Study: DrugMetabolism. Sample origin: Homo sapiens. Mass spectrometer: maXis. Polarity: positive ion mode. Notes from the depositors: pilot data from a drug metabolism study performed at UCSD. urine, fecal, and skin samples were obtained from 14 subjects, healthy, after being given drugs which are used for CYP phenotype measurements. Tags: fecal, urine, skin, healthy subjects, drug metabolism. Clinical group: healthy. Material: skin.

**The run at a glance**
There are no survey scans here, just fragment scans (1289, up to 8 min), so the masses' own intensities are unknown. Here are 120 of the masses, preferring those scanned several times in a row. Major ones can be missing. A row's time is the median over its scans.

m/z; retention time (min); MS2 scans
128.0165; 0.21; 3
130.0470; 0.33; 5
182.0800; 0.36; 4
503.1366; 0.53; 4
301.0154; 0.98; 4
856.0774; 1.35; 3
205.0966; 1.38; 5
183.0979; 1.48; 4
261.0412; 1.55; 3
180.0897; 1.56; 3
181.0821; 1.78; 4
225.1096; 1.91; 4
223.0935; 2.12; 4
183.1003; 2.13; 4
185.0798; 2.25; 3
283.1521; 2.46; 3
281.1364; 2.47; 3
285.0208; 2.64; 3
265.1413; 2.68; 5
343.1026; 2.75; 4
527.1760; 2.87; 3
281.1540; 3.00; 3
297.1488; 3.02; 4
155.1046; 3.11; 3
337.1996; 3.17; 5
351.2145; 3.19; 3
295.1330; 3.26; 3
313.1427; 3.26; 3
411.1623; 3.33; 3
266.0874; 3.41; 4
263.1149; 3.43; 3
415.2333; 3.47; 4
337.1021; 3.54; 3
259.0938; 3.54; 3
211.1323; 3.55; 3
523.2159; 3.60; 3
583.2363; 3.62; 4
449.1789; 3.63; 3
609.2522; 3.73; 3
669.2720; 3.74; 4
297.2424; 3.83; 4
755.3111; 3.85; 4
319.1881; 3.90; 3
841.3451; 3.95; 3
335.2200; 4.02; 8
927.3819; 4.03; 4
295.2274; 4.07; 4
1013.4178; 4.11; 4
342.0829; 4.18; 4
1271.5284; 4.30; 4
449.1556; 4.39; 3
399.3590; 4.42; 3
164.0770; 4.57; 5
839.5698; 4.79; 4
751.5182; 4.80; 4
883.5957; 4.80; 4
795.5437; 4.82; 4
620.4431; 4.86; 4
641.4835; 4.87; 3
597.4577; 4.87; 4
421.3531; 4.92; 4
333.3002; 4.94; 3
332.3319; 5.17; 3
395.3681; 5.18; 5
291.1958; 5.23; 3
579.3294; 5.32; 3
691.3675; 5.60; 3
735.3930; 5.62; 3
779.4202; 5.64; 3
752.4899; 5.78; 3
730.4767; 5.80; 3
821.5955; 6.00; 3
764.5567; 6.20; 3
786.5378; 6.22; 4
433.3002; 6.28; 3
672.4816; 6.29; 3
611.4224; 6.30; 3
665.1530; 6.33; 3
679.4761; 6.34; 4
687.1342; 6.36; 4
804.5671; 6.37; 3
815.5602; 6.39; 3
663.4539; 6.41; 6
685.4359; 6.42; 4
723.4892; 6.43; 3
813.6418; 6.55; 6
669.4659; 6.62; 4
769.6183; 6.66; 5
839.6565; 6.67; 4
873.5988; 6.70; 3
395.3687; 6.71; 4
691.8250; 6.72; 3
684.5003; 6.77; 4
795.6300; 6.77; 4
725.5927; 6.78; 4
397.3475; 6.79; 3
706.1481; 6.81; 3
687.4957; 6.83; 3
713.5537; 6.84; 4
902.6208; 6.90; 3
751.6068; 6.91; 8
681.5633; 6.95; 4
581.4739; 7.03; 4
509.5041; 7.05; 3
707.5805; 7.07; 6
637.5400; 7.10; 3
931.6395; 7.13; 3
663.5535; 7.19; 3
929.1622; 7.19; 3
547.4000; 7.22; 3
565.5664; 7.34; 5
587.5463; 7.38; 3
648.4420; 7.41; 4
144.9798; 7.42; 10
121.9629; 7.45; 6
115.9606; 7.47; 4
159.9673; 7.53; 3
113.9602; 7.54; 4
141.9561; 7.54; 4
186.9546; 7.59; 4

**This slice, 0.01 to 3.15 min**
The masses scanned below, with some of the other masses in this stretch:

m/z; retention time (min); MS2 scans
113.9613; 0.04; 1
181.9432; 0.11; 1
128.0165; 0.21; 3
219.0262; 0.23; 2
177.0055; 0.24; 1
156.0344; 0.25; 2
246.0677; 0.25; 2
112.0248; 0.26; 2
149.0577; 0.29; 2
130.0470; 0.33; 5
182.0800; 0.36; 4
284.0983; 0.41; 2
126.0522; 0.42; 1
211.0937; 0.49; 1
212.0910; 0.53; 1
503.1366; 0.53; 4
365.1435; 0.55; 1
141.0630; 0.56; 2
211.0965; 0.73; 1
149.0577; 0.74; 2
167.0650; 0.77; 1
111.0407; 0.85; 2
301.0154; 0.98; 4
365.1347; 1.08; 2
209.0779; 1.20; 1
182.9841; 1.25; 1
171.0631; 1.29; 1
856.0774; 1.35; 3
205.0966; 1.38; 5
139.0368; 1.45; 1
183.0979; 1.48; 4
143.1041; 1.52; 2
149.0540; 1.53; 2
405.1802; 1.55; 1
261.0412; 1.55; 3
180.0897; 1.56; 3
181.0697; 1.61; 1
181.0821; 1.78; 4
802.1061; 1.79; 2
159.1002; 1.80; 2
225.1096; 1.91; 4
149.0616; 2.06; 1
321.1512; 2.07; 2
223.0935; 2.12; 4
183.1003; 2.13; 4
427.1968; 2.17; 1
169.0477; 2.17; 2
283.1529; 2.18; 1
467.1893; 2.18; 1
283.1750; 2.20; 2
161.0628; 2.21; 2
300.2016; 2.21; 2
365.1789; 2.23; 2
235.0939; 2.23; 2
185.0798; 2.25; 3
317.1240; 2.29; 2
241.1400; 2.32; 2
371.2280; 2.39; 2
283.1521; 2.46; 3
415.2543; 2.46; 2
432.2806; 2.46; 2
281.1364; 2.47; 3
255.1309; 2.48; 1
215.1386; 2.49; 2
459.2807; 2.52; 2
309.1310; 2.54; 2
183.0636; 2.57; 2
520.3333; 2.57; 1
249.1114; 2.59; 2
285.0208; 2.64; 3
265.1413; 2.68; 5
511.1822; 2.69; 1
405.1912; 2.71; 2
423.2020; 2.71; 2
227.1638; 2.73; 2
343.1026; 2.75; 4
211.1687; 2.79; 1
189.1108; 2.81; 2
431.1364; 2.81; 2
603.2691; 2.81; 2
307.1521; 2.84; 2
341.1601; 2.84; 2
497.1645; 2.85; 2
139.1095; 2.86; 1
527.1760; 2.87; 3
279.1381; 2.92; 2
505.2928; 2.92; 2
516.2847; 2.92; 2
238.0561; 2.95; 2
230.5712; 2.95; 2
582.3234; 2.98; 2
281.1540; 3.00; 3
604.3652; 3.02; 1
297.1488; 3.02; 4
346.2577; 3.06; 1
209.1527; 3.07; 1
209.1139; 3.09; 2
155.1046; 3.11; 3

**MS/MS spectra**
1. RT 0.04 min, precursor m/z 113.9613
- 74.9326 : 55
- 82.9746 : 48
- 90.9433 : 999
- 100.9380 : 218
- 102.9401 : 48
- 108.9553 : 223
Likely inorganic or metal-containing ion. Estimated probability 0.80.

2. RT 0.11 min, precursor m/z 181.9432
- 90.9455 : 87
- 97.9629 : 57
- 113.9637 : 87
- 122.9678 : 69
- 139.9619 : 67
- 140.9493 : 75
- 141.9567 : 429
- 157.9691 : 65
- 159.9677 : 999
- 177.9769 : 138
Likely inorganic or metal-containing ion. Estimated probability 0.80.

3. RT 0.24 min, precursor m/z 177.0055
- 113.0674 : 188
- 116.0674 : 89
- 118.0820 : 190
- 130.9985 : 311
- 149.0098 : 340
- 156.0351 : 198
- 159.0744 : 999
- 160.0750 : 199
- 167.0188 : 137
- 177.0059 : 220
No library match. Formula: undetermined. Losses from the precursor: CO to 149.0098, CH2O2 to 130.9985.

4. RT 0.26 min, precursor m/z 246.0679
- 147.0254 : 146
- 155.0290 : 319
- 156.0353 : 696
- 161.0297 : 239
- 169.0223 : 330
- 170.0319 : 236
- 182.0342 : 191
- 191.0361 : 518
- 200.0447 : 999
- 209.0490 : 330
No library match. Formula: undetermined. Small ions: 169.0223 C6H5N2O4+.

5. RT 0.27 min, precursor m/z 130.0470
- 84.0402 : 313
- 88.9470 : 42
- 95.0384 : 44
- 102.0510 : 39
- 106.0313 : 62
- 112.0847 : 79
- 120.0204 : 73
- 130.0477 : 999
Ion formula C3H9NNaO3+; adduct and structure open. A better scan would help confirm this.

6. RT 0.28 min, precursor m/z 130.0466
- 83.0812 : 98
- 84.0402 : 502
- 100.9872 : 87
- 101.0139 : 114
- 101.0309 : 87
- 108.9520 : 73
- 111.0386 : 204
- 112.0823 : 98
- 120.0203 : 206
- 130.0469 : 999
Ion formula C3H9NNaO3+; adduct and structure open. A better scan would help confirm this.

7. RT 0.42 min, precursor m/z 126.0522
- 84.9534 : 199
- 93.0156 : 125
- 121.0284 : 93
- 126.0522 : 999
Ion formula probably C4H9NNaO2+. This ion alone may not settle the call.

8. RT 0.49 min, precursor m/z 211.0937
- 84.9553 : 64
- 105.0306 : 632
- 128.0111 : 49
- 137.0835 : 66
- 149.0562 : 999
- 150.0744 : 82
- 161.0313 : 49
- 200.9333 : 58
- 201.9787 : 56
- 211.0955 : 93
Ion formula probably C9H16NaO4+. A better scan would help confirm this. Estimated probability 0.80.
Peak formulas, by exact mass: 211.0955 precursor; 149.0562 C7H10NaO2+ (loss of C2H6O2); 105.0306 C5H6NaO+ (loss of C4H10O3)

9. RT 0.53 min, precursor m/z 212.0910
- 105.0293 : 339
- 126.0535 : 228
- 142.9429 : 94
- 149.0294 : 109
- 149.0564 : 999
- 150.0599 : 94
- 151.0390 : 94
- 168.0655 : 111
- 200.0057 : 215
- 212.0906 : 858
Ion formula probably C10H14NO4+. A better scan would help confirm this. Much of the strong signal is not assigned to this ion.

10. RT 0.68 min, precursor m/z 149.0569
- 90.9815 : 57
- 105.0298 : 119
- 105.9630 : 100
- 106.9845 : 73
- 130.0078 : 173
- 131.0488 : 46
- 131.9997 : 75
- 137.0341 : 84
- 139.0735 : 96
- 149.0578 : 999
Ion formula probably C7H10NaO2+. A better scan would help confirm this.

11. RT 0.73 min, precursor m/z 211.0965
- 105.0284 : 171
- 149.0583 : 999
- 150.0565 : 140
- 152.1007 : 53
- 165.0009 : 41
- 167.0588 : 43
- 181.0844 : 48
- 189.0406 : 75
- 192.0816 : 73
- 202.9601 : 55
Tentatively 2-(2-Hydroxyethoxy)ethyl benzoate, O=C(OCCOCCO)c1ccccc1 (C11H14O4, [M+H]+). A better scan would help confirm this. Estimated probability 0.52.
Ranked candidates for C11H14O4 [M+H]+: 2-(2-Hydroxyethoxy)ethyl benzoate, O=C(OCCOCCO)c1ccccc1, p=0.52; 2-(1-hydroxyethoxy)ethyl benzoate, CC(O)OCCOC(=O)c1ccccc1, p=0.03; not listed, p=0.45
Peak formulas, by exact mass: 181.0844 C10H13O3+ (loss of CH2O); 149.0583 C9H9O2+ (loss of C2H6O2)

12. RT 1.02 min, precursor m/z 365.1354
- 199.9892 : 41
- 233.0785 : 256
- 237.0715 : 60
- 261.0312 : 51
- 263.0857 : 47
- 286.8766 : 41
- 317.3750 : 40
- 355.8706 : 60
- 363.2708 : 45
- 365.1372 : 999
Ion formula probably C20H22NaO5+. This ion alone may not settle the call.

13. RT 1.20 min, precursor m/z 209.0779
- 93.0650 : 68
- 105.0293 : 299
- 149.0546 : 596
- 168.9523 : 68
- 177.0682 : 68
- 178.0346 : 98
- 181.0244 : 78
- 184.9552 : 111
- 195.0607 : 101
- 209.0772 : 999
Ion formula probably C9H14NaO4+. A better scan would help confirm this.

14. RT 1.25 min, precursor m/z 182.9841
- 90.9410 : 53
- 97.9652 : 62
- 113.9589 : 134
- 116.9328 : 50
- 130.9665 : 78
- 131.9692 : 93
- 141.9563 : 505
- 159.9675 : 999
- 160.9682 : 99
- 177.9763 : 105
Likely inorganic or metal-containing ion. Estimated probability 0.80.

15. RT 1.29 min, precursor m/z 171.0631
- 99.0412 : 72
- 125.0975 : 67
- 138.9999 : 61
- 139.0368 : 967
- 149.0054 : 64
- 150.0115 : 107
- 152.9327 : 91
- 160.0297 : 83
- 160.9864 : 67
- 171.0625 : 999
Ion C8H11O4+, likely [M+H]+ of C8H10O4; structure open. A better scan would help confirm this. Estimated probability 0.84.
Peak formulas, by exact mass: 171.0625 precursor; 139.0368 C7H7O3+ (loss of CH4O)

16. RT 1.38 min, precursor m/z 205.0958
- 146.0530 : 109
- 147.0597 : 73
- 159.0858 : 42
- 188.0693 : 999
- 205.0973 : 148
[M+H]+ of C11H12N2O2, probably Tryptophan, NC(Cc1c[nH]c2ccccc12)C(=O)O. A better scan would help confirm this. Estimated probability 0.87.
Ranked candidates for C11H12N2O2 [M+H]+: Tryptophan, NC(Cc1c[nH]c2ccccc12)C(=O)O, p=0.87; not listed, p=0.13
Peak formulas, by exact mass: 205.0973 precursor; 188.0693 C11H10NO2+ (loss of NH3)

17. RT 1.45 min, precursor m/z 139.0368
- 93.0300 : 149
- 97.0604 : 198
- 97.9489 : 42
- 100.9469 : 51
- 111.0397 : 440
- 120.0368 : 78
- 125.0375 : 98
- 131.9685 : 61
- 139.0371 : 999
Ion C5H8NaO3+, likely [M+Na]+ of C5H8O3; structure open. A better scan would help confirm this. Estimated probability 0.73.
Ranked candidates for C5H8O3 [M+Na]+: Tetrahydro-2-furoic acid, O=C(O)C1CCCO1, p=0.23; not listed, p=0.77
Peak formulas, by exact mass: 139.0371 precursor; 111.0397 C4H8NaO2+ (loss of CO); 93.0300 C4H6NaO+ (loss of CH2O2)

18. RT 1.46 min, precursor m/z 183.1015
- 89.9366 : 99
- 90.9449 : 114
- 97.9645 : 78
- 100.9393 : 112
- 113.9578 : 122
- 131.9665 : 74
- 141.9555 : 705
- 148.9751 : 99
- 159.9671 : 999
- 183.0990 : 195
Likely inorganic or metal-containing ion. A better scan would help confirm this. Estimated probability 0.76.

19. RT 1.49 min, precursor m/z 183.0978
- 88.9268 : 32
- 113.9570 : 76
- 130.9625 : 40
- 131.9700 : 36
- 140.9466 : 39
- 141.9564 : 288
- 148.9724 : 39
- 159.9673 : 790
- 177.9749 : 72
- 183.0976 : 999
Likely inorganic or metal-containing ion. Estimated probability 0.80.

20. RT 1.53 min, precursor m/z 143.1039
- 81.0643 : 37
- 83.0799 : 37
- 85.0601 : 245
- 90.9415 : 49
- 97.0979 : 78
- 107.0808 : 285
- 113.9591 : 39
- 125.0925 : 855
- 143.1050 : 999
Ion formula probably C6H16NaO2+. This ion alone may not settle the call. Estimated probability 0.80.
Peak formulas, by exact mass: 143.1050 precursor; 125.0925 C6H14NaO+ (loss of H2O)

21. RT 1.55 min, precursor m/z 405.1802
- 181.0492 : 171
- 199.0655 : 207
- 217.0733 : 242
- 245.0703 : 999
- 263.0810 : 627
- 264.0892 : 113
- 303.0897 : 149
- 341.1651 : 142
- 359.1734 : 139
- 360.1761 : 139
Ion formula probably C24H25N2O4+. A better scan would help confirm this. Estimated probability 0.75.
Peak formulas, by exact mass: 359.1734 C23H23N2O2+ (loss of CH2O2); 341.1651 C23H21N2O+ (loss of CH2O2 + H2O); 263.0810 C16H11N2O2+ (loss of C8H14O2); 245.0703 C16H9N2O+ (loss of C8H16O3); 217.0733 C15H9N2+ (loss of C9H16O4); 181.0492 C9H9O4+

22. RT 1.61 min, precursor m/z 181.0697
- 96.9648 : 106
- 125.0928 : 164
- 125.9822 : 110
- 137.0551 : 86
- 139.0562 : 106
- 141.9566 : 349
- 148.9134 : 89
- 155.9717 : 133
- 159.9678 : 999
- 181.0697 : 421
Ion formula C7H9N4O2+; adduct and structure open. A better scan would help confirm this. Much of the strong signal is not assigned to this ion.

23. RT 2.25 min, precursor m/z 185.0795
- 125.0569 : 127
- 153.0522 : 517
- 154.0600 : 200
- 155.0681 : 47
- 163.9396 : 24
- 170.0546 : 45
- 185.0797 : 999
Ion formula C9H13O4+; adduct and structure open. Estimated probability 1.00. Likely class: Phenols. Possibly formed in the source.
Peak formulas, by exact mass: 185.0797 precursor; 155.0681 C8H11O3+ (loss of CH2O); 153.0522 C8H9O3+ (loss of CH4O)

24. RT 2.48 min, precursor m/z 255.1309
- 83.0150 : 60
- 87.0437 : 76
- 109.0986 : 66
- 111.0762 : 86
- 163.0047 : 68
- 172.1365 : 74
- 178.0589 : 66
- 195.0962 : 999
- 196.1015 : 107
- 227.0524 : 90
Ion formula probably C12H19N2O4+. Possibly formed in the source. Much of the strong signal is not assigned to this ion.

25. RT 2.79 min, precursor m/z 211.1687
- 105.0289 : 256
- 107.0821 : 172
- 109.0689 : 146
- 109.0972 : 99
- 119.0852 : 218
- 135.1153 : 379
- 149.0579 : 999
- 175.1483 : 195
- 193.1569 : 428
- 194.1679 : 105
Ion formula probably C13H23O2+. Much of the strong signal is not assigned to this ion.

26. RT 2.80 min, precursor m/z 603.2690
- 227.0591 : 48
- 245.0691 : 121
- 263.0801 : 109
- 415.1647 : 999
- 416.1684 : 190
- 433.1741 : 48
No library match. Candidate ion formulas, none certain: C32H44O9P+, score 0.09.

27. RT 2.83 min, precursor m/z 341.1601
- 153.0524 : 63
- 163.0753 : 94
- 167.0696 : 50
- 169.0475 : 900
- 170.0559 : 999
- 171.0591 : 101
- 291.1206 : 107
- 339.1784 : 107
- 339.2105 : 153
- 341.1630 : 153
Ion C17H25O7+, likely [M+H]+ of C17H24O7; structure open. Estimated probability 0.83.
Peak formulas, by exact mass: 291.1206 C16H19O5+; 169.0475 C8H9O4+ (loss of C9H16O3); 167.0696 C9H11O3+ (loss of C8H14O4); 163.0753 C10H11O2+ (loss of C7H14O5); 153.0524 C8H9O3+ (loss of C9H16O4)

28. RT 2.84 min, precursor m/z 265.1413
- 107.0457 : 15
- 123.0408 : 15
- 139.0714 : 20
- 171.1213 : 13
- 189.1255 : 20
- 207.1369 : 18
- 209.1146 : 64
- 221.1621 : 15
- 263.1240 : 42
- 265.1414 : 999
Ion formula probably C15H21O4+. A better scan would help confirm this.

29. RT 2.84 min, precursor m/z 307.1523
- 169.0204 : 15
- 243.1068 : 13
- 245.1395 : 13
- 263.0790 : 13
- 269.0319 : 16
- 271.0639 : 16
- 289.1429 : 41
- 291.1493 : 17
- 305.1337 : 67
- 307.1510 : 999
Ion formula probably C15H24NaO5+. A better scan would help confirm this.

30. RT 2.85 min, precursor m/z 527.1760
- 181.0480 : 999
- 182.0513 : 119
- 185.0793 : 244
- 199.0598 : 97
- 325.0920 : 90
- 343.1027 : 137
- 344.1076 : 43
[M+H]+ of C24H30O13; a weak lead is COc1cc(C(=O)OCC2OC(Oc3cc(OC)c(OC)c(OC)c3)C(O)C(O)C2O)cc(OC)c1O or something close to it. Estimated probability 0.53. Likely class: Tannins.
Ranked candidates for C24H30O13 [M+H]+: COc1cc(C(=O)OCC2OC(Oc3cc(OC)c(OC)c(OC)c3)C(O)C(O)C2O)cc(OC)c1O, p=0.12; COc1cc(OC)c(OC2OC(COC(=O)c3cc(OC)c(O)c(OC)c3)C(O)C(O)C2O)c(OC)c1 (in silico), p=0.04; not listed, p=0.84
Peak formulas, by exact mass: 343.1027 C15H19O9+ (loss of C9H12O4); 325.0920 C15H17O8+; 199.0598 C9H11O5+; 185.0793 C9H13O4+; 181.0480 C9H9O4+

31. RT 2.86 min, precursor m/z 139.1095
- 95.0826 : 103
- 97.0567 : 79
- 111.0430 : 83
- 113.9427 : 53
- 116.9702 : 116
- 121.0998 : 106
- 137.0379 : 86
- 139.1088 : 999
Ion formula probably C7H16NaO+. A better scan would help confirm this.

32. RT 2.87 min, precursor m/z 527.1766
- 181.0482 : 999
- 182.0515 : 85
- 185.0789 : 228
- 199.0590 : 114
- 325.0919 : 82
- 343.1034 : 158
[M+H]+ of C24H30O13; a weak lead is COc1cc(C(=O)OCC2OC(Oc3cc(OC)c(OC)c(OC)c3)C(O)C(O)C2O)cc(OC)c1O or something close to it. Estimated probability 0.53. Likely class: Tannins.
Ranked candidates for C24H30O13 [M+H]+: COc1cc(C(=O)OCC2OC(Oc3cc(OC)c(OC)c(OC)c3)C(O)C(O)C2O)cc(OC)c1O, p=0.12; COc1cc(OC)c(OC2OC(COC(=O)c3cc(OC)c(O)c(OC)c3)C(O)C(O)C2O)c(OC)c1 (in silico), p=0.04; not listed, p=0.84
Peak formulas, by exact mass: 343.1034 C15H19O9+ (loss of C9H12O4); 325.0919 C15H17O8+; 199.0590 C9H11O5+; 185.0789 C9H13O4+; 181.0482 C9H9O4+

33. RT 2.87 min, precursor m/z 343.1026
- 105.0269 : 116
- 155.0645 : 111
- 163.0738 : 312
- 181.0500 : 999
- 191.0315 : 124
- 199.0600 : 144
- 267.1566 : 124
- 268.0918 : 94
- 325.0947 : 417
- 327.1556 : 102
Ion formula probably C15H19O9+. A better scan would help confirm this. Estimated probability 0.77.
Peak formulas, by exact mass: 199.0600 C9H11O5+ (loss of C6H8O4); 191.0315 C10H7O4+ (loss of C5H12O5); 181.0500 C9H9O4+ (loss of C6H10O5); 163.0738 C10H11O2+ (loss of C5H8O7)

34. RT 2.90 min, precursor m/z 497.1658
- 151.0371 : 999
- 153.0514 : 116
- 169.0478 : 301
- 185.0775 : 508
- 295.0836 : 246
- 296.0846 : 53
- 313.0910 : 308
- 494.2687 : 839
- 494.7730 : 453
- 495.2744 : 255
[M+H]+ of C23H28O12; a weak lead is COc1cc(C(=O)OCC2OC(Oc3cc(OC)c(OC)c(OC)c3)C(O)C(O)C2O)ccc1O or something close to it. Much of the strong signal is not assigned to this ion.

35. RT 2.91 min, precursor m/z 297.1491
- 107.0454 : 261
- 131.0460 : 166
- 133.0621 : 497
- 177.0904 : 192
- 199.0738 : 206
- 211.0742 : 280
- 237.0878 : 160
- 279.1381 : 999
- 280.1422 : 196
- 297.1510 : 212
Ion C19H21O3+, likely [M+H]+ of C19H20O3; structure open. Estimated probability 0.80.
Peak formulas, by exact mass: 279.1381 C19H19O2+ (loss of H2O); 237.0878 C16H13O2+ (loss of C3H8O); 211.0742 C14H11O2+ (loss of C5H10O); 199.0738 C13H11O2+ (loss of C6H10O); 177.0904 C11H13O2+ (loss of C8H8O)

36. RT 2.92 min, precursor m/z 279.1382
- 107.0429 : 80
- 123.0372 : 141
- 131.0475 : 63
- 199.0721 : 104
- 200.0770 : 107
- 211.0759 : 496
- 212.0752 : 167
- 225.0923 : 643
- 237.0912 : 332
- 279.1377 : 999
Ion formula probably C19H19O2+. Estimated probability 0.72.
Ranked candidates: Oc1ccc2cc1Oc1ccc(cc1)CCC=CC=CC2 as [M+H]+, p=0.14; 5-phenyl-2-prop-2-enoxy-3-prop-2-enylbenzaldehyde, C=CCOc1c(C=O)cc(-c2ccccc2)cc1CC=C as [M+H]+, p=0.04; Chiricanine B, CC1(C)Oc2cc(C=Cc3ccccc3)cc(O)c2CC1O as [M+H-H2O]+, p=0.03; not listed, p=0.79
Peak formulas, by exact mass: 279.1377 precursor; 237.0912 C16H13O2+ (loss of C3H6); 225.0923 C15H13O2+ (loss of C4H6); 211.0759 C14H11O2+ (loss of C5H8); 131.0475 C9H7O+ (loss of C10H12O)

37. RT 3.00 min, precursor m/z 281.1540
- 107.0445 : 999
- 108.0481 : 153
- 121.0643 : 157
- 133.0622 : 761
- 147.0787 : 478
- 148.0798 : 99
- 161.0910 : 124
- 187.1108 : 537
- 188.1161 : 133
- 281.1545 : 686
Ion formula probably C19H21O2+. A better scan would help confirm this. Much of the strong signal is not assigned to this ion.

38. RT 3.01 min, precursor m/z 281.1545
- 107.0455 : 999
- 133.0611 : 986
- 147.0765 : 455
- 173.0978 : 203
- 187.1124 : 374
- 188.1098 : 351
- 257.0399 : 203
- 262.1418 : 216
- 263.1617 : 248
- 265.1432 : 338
Ion formula probably C19H21O2+. A better scan would help confirm this. Much of the strong signal is not assigned to this ion.

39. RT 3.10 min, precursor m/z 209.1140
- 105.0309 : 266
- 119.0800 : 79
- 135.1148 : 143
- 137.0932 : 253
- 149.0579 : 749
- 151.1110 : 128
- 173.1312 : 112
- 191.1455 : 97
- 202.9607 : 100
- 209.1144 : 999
Ion formula probably C10H18NaO3+. A better scan would help confirm this. Estimated probability 0.78.
Peak formulas, by exact mass: 209.1144 precursor; 151.1110 C10H15O+; 149.0579 C7H10NaO2+ (loss of C3H8O); 137.0932 C7H14NaO+ (loss of C3H4O2); 105.0309 C5H6NaO+ (loss of C5H12O2)

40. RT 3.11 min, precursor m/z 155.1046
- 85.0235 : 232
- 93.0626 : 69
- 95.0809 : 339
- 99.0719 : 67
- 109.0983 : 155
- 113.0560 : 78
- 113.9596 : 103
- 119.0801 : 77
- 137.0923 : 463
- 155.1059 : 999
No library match. Formula: undetermined. Losses from the precursor: CH2O2 to 109.0983.

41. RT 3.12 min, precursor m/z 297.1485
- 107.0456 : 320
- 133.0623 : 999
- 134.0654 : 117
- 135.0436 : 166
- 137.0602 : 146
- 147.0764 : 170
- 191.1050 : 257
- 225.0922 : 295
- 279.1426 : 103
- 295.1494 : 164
Ion formula probably C19H21O3+. A better scan would help confirm this. Much of the strong signal is not assigned to this ion.

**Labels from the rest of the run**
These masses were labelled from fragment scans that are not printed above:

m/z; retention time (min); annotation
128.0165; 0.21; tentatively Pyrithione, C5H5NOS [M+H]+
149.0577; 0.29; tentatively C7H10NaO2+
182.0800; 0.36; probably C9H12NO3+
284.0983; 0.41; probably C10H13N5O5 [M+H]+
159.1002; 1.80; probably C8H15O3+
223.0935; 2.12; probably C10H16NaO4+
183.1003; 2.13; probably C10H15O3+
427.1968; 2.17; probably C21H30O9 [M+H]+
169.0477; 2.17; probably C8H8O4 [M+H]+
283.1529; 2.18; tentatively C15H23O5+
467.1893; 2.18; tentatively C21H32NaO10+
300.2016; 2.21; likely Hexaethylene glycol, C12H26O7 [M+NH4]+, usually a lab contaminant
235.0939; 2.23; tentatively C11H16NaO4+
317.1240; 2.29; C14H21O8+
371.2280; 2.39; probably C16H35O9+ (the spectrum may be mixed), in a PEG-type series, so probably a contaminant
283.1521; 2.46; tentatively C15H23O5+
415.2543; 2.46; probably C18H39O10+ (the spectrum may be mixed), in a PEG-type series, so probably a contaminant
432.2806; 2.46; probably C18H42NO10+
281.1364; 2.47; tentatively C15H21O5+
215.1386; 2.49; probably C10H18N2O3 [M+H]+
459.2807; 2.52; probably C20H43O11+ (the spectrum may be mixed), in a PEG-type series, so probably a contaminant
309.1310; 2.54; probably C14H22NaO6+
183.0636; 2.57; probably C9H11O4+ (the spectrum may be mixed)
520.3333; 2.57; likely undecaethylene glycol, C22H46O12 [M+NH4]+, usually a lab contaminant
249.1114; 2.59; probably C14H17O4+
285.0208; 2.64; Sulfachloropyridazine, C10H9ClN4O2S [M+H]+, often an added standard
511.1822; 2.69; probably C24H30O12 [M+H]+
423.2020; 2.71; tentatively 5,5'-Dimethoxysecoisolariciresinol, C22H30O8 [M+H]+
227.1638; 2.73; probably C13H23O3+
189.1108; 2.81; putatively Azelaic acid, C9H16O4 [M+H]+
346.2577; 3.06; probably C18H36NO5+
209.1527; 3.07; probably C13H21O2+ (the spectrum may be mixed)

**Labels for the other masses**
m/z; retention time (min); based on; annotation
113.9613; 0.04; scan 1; probably an inorganic or metal-containing ion
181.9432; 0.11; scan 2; probably an inorganic or metal-containing ion
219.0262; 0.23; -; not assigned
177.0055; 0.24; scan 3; not assigned
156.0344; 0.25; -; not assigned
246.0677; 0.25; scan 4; not assigned
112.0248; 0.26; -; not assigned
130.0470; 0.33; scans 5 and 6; probably C3H9NNaO3+
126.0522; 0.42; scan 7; tentatively C4H9NNaO2+
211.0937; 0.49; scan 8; tentatively C9H16NaO4+
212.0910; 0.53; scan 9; tentatively C10H14NO4+ (the spectrum may be mixed)
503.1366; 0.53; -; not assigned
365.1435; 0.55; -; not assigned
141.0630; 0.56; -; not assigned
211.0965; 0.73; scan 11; tentatively 2-(2-Hydroxyethoxy)ethyl benzoate, C11H14O4 [M+H]+, usually a lab contaminant
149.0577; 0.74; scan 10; tentatively C7H10NaO2+
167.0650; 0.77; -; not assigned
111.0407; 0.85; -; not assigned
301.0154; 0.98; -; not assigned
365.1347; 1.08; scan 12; tentatively C20H22NaO5+
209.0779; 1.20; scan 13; tentatively C9H14NaO4+
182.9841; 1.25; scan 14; probably an inorganic or metal-containing ion
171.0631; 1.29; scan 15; probably C8H10O4 [M+H]+
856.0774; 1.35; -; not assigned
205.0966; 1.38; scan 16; likely Tryptophan, C11H12N2O2 [M+H]+
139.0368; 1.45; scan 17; probably C5H8O3 [M+Na]+
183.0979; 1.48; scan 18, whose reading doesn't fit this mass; not assigned
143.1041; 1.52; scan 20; tentatively C6H16NaO2+
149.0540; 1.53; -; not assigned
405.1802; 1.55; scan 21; tentatively C24H25N2O4+
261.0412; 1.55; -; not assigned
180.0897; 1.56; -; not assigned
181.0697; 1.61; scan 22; probably C7H9N4O2+ (the spectrum may be mixed)
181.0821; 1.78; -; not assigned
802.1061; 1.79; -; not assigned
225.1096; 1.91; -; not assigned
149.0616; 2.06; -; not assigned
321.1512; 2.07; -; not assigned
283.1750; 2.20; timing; probably [M+H]+ of the molecule that gives 300.2016 (likely Hexaethylene glycol), usually a lab contaminant
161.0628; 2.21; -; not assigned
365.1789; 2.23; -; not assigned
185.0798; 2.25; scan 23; C9H13O4+
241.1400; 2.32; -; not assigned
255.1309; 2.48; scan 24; tentatively C12H19N2O4+ (the spectrum may be mixed)
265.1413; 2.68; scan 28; tentatively C15H21O4+
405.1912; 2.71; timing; probably [M+H-H2O]+ of the molecule that gives 423.2020 (tentatively 5,5'-Dimethoxysecoisolariciresinol)
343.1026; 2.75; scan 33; tentatively C15H19O9+
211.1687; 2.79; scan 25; tentatively C13H23O2+ (the spectrum may be mixed)
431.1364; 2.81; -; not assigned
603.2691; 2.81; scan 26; not assigned
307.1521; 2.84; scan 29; tentatively C15H24NaO5+
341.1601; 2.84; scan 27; probably C17H24O7 [M+H]+
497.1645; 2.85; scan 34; tentatively COc1cc(C(=O)OCC2OC(Oc3cc(OC)c(OC)c(OC)c3)C(O)C(O)C2O)ccc1O or an isomer, C23H28O12 [M+H]+ (the spectrum may be mixed)
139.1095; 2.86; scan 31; tentatively C7H16NaO+
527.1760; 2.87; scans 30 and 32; tentatively COc1cc(C(=O)OCC2OC(Oc3cc(OC)c(OC)c(OC)c3)C(O)C(O)C2O)cc(OC)c1O or an isomer, C24H30O13 [M+H]+
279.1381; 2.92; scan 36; tentatively C19H19O2+
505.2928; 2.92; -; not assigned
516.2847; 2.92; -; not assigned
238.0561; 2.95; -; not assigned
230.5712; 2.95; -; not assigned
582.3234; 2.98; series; likely an ethoxylated polymer, one of a series 44.026 Da apart in neutral mass
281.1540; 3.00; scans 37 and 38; tentatively C19H21O2+ (the spectrum may be mixed)
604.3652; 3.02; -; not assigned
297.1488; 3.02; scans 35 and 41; probably C19H20O3 [M+H]+
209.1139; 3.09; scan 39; tentatively C10H18NaO3+
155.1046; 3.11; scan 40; not assigned

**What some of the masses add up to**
- At 2.21 min, 2 masses probably come from one molecule, likely Hexaethylene glycol (C12H26O7), usually a lab contaminant: 300.2016 [M+NH4]+ and 283.1750 [M+H]+.
- At 2.71 min, 2 masses probably come from one molecule, tentatively 5,5'-Dimethoxysecoisolariciresinol (C22H30O8): 423.2020 [M+H]+ and 405.1912 [M+H-H2O]+.